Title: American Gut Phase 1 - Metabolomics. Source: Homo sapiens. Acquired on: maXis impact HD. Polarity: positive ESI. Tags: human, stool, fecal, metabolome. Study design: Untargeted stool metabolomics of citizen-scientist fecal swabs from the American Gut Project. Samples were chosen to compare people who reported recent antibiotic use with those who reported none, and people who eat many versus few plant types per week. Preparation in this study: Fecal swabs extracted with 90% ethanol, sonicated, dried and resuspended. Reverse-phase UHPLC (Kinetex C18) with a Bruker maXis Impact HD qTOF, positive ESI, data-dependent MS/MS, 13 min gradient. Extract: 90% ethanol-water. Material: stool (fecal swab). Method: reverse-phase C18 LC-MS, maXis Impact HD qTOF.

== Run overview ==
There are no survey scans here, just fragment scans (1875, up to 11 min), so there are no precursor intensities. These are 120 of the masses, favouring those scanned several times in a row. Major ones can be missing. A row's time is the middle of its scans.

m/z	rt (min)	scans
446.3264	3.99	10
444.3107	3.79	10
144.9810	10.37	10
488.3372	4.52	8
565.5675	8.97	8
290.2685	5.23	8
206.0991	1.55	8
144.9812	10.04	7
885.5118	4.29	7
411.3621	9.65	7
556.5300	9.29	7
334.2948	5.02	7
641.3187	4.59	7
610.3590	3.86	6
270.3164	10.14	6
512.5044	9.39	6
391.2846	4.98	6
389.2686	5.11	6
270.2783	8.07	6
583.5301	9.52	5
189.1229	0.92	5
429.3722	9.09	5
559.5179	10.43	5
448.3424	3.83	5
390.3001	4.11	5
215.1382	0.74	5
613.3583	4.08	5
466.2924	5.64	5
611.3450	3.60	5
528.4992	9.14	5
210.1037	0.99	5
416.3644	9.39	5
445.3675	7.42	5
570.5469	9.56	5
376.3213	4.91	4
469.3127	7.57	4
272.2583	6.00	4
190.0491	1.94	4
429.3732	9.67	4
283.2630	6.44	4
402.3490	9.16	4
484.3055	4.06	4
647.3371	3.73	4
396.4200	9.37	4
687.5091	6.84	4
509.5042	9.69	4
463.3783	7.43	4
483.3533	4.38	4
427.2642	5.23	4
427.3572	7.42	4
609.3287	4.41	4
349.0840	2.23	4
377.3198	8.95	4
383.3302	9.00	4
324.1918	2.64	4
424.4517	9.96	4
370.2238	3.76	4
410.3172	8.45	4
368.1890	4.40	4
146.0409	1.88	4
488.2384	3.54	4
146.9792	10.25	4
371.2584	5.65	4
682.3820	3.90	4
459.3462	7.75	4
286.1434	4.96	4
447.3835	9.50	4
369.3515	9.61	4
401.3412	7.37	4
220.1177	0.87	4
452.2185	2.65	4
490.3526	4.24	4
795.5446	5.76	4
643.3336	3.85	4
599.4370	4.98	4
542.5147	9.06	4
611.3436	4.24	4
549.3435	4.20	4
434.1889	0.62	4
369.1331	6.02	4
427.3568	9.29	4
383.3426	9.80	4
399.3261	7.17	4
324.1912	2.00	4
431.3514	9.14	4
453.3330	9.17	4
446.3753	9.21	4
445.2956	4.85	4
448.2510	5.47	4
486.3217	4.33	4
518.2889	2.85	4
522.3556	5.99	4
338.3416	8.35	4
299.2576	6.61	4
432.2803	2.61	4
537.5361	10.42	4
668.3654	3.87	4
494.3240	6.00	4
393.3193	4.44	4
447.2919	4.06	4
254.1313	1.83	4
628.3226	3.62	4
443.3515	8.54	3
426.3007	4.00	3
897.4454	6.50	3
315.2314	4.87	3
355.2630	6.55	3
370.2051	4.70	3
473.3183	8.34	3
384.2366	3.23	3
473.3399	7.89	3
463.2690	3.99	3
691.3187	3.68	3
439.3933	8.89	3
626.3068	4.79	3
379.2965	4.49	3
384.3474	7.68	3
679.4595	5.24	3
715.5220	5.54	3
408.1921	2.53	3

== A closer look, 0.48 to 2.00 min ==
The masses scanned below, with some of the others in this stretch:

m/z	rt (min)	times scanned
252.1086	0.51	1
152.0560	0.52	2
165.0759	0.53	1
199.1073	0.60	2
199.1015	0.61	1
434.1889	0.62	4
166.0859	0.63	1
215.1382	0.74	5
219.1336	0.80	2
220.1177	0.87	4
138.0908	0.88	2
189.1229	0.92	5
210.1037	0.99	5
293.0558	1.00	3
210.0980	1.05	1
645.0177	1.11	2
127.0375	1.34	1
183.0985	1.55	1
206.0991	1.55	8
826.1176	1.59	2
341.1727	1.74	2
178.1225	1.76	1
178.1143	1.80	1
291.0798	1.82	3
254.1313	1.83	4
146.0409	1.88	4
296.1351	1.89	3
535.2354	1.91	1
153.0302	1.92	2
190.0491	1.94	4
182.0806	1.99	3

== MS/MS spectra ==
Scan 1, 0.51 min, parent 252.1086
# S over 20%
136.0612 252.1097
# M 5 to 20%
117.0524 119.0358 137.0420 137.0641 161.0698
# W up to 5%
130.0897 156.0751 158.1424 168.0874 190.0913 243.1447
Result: [M+H]+ of C10H13N5O3; best candidate, uncertain: Deoxyadenosine, Nc1ncnc2c1ncn2C1CC(O)C(CO)O1.
Chance of each structure for C10H13N5O3 [M+H]+:
  Deoxyadenosine, Nc1ncnc2c1ncn2C1CC(O)C(CO)O1, p=0.57
  5'-deoxyadenosine, CC1OC(n2cnc3c(N)ncnc32)C(O)C1O, p=0.04
  cordycepin, Nc1ncnc2c1ncn2C1OC(CO)CC1O, p=0.04
  other, p=0.35
Peaks:
  136.0612 C5H6N5+
  161.0698 C9H9N2O+
  168.0874 C6H10N5O+
  252.1097 C10H14N5O3+ precursor

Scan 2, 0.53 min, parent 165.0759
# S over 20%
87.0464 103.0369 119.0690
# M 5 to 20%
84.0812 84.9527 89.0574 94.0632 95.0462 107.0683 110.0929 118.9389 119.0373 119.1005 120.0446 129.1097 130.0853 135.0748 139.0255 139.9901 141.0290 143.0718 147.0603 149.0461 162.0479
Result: Neutral losses: CH2O2 to 119.0690. By mass alone: 119.0690 C5H11O3+.

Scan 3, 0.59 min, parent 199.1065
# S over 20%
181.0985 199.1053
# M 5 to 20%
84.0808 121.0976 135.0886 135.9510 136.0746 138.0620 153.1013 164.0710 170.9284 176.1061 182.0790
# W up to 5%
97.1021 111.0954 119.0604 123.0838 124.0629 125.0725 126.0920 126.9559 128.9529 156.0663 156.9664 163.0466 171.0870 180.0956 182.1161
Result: Neutral losses: NH3 to 182.0790, CH2O2 to 153.1013. By mass alone: 84.0808 C5H10N+. Often a marker: 84.0808 (lysine or pipecolate immonium); isomers are possible.

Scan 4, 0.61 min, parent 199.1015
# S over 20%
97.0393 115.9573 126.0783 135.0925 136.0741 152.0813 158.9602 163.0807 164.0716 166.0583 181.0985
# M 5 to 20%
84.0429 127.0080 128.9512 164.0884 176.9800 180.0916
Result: Neutral losses: 2 H2O to 163.0807.

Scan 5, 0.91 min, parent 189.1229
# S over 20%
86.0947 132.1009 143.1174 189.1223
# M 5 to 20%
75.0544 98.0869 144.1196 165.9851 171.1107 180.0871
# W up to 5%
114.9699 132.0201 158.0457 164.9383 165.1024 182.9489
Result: Putatively Gly-Leu (C8H16N2O3, [M+H]+): C(=O)(CN)NC(CC(C)C)C(=O)O Ambiguous: Gly-Ile (CCC(C)C(N=C(O)CN)C(=O)O) fits too.
Peaks:
  132.1009 C6H14NO2+
  143.1174 C7H15N2O+
  189.1223 C8H17N2O3+ precursor

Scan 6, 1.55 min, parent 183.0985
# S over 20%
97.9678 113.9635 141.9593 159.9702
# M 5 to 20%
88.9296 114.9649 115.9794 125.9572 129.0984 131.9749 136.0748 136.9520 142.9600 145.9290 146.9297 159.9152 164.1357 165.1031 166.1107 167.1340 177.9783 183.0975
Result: Likely inorganic or metal-containing ion.

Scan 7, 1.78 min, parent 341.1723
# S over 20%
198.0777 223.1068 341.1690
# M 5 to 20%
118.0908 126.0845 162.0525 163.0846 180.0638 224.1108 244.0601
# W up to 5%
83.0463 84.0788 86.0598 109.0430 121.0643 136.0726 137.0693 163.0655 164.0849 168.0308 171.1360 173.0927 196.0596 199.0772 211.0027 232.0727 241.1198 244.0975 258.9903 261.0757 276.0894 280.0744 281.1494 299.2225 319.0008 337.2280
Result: Neutral losses: C2H4O2 to 281.1494. By mass alone: 121.0643 C8H9O+, 86.0598 C4H8NO+.

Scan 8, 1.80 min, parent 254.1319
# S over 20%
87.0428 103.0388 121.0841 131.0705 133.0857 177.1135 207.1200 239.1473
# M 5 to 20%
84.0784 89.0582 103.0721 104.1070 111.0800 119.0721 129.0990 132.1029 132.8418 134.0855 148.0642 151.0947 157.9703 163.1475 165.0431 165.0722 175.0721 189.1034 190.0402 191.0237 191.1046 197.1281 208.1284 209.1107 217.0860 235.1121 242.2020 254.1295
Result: Neutral losses: CH3NO to 209.1107. By mass alone: 163.1475 C12H19+, 111.0800 C7H11O+.

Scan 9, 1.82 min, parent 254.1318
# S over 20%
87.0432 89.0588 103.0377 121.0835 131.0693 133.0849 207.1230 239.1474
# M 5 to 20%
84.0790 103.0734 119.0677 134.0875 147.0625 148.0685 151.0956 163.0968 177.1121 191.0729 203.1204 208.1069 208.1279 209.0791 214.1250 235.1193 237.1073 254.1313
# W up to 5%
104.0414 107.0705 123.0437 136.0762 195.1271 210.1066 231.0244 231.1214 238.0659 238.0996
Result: By mass alone: 89.0588 C4H9O2+. Often a marker: 89.0588 (polyethylene glycol unit); isomers are possible.

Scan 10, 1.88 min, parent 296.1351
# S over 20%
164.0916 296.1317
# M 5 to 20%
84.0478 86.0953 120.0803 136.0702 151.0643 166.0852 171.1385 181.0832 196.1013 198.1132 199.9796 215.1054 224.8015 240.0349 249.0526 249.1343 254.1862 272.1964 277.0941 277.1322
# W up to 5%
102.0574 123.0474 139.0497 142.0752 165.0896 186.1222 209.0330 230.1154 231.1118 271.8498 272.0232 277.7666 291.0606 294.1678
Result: Tentatively N6,N6-Dimethyladenosine, CN(C)c1ncnc2c1ncn2C1OC(CO)C(O)C1O or a related isomer (C12H17N5O4, [M+H]+). Likely class: Purine nucleosides.
Chance of each structure for C12H17N5O4 [M+H]+:
  N6,N6-Dimethyladenosine, CN(C)c1ncnc2c1ncn2C1OC(CO)C(O)C1O, p=0.35
  n6-ethyladenosine, CCNc1ncnc2c1ncn2C1OC(CO)C(O)C1O, p=0.05
  other, p=0.60
Peaks:
  86.0953 C5H12N+
  120.0803 C8H10N+
  136.0702 C3H10N3O3+
  139.0497 C6H7N2O2+
  166.0852 C9H12NO2+
  296.1317 C12H18N5O4+ precursor

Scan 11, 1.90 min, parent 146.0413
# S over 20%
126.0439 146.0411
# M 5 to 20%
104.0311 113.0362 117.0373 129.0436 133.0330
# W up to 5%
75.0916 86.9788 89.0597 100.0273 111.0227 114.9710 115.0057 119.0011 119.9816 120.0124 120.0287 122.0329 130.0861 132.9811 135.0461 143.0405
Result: Neutral losses: C2H2O to 104.0311.

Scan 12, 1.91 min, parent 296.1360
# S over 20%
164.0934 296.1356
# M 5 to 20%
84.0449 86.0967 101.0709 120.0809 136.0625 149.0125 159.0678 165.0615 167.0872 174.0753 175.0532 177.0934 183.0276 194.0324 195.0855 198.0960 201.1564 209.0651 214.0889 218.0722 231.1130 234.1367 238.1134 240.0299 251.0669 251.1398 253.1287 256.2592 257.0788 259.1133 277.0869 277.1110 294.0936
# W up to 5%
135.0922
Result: Likely formula C12H17N5O4 ([M+H]+, ion C12H18N5O4+). This scan alone may not settle the call.
Chance of each structure for C12H17N5O4 [M+H]+:
  N6,N6-Dimethyladenosine, CN(C)c1ncnc2c1ncn2C1OC(CO)C(O)C1O, p=0.19
  n6-ethyladenosine, CCNc1ncnc2c1ncn2C1OC(CO)C(O)C1O, p=0.05
  CCn1cnc2c(ncn2C2OC(CO)C(O)C2O)c1=N, p=0.03
  other, p=0.73
Peaks:
  84.0449 C4H6NO+
  86.0967 C5H12N+
  101.0709 C4H9N2O+
  120.0809 C8H10N+
  136.0625 C7H8N2O+•
  164.0934 C9H12N2O+•
  174.0753 C7H12NO4+
  209.0651 C8H9N4O3+
  253.1287 C11H17N4O3+
  296.1356 C12H18N5O4+ precursor

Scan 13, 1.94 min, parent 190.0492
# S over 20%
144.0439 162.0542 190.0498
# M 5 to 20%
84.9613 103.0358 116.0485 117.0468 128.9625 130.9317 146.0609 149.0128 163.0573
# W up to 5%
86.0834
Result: Likely formula C10H7NO3 ([M+H]+, ion C10H8NO3+). This scan alone may not settle the call.
Chance of each structure for C10H7NO3 [M+H]+:
  Kynurenic acid, O=C(O)c1cc(=O)c2ccccc2[nH]1, p=0.26
  8-hydroxy-2-quinolinecarboxylic acid, O=C(O)c1ccc2cccc(O)c2n1, p=0.05
  other, p=0.69
Peaks:
  116.0485 C8H6N+
  144.0439 C9H6NO+
  162.0542 C9H8NO2+
  190.0498 C10H8NO3+ precursor

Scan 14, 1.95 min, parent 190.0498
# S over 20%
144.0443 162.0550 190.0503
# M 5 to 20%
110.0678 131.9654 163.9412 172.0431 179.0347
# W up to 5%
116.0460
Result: [M+H]+ of C10H7NO3, probably Kynurenic acid, O=C(O)c1cc(=O)c2ccccc2[nH]1. Likely class: Quinolines and derivatives.
Chance of each structure for C10H7NO3 [M+H]+:
  Kynurenic acid, O=C(O)c1cc(=O)c2ccccc2[nH]1, p=0.76
  8-hydroxy-2-quinolinecarboxylic acid, O=C(O)c1ccc2cccc(O)c2n1, p=0.05
  other, p=0.19
Peaks:
  144.0443 C9H6NO+
  162.0550 C9H8NO2+
  190.0503 C10H8NO3+ precursor

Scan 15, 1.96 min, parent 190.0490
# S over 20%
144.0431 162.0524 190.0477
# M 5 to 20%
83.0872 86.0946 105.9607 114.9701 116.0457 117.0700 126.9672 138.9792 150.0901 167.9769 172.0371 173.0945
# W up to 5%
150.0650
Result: Ion formula C10H8NO3+; adduct and structure open. This scan alone may not settle the call.

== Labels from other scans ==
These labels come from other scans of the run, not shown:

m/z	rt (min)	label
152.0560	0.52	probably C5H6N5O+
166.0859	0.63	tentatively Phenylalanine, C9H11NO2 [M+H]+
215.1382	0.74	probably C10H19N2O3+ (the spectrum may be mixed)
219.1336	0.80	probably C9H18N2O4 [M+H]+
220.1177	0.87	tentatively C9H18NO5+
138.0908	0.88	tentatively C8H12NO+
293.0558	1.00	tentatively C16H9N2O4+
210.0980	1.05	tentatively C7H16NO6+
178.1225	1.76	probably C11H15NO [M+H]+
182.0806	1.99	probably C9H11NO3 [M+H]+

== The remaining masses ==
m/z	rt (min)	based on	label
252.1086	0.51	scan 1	tentatively Deoxyadenosine, C10H13N5O3 [M+H]+
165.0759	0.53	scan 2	unknown
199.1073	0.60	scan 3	unknown
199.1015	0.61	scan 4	unknown
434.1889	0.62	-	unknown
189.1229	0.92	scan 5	putatively Gly-Leu or an isomer, C8H16N2O3 [M+H]+
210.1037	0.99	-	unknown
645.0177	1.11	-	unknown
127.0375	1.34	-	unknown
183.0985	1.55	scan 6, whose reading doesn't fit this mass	unknown
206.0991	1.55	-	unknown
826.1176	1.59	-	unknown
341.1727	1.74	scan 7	unknown
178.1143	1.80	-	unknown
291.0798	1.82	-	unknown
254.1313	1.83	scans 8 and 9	unknown
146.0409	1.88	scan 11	unknown
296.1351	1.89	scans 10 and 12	tentatively N6,N6-Dimethyladenosine or an isomer, C12H17N5O4 [M+H]+
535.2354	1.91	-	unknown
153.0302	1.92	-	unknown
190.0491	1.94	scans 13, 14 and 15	likely Kynurenic acid, C10H7NO3 [M+H]+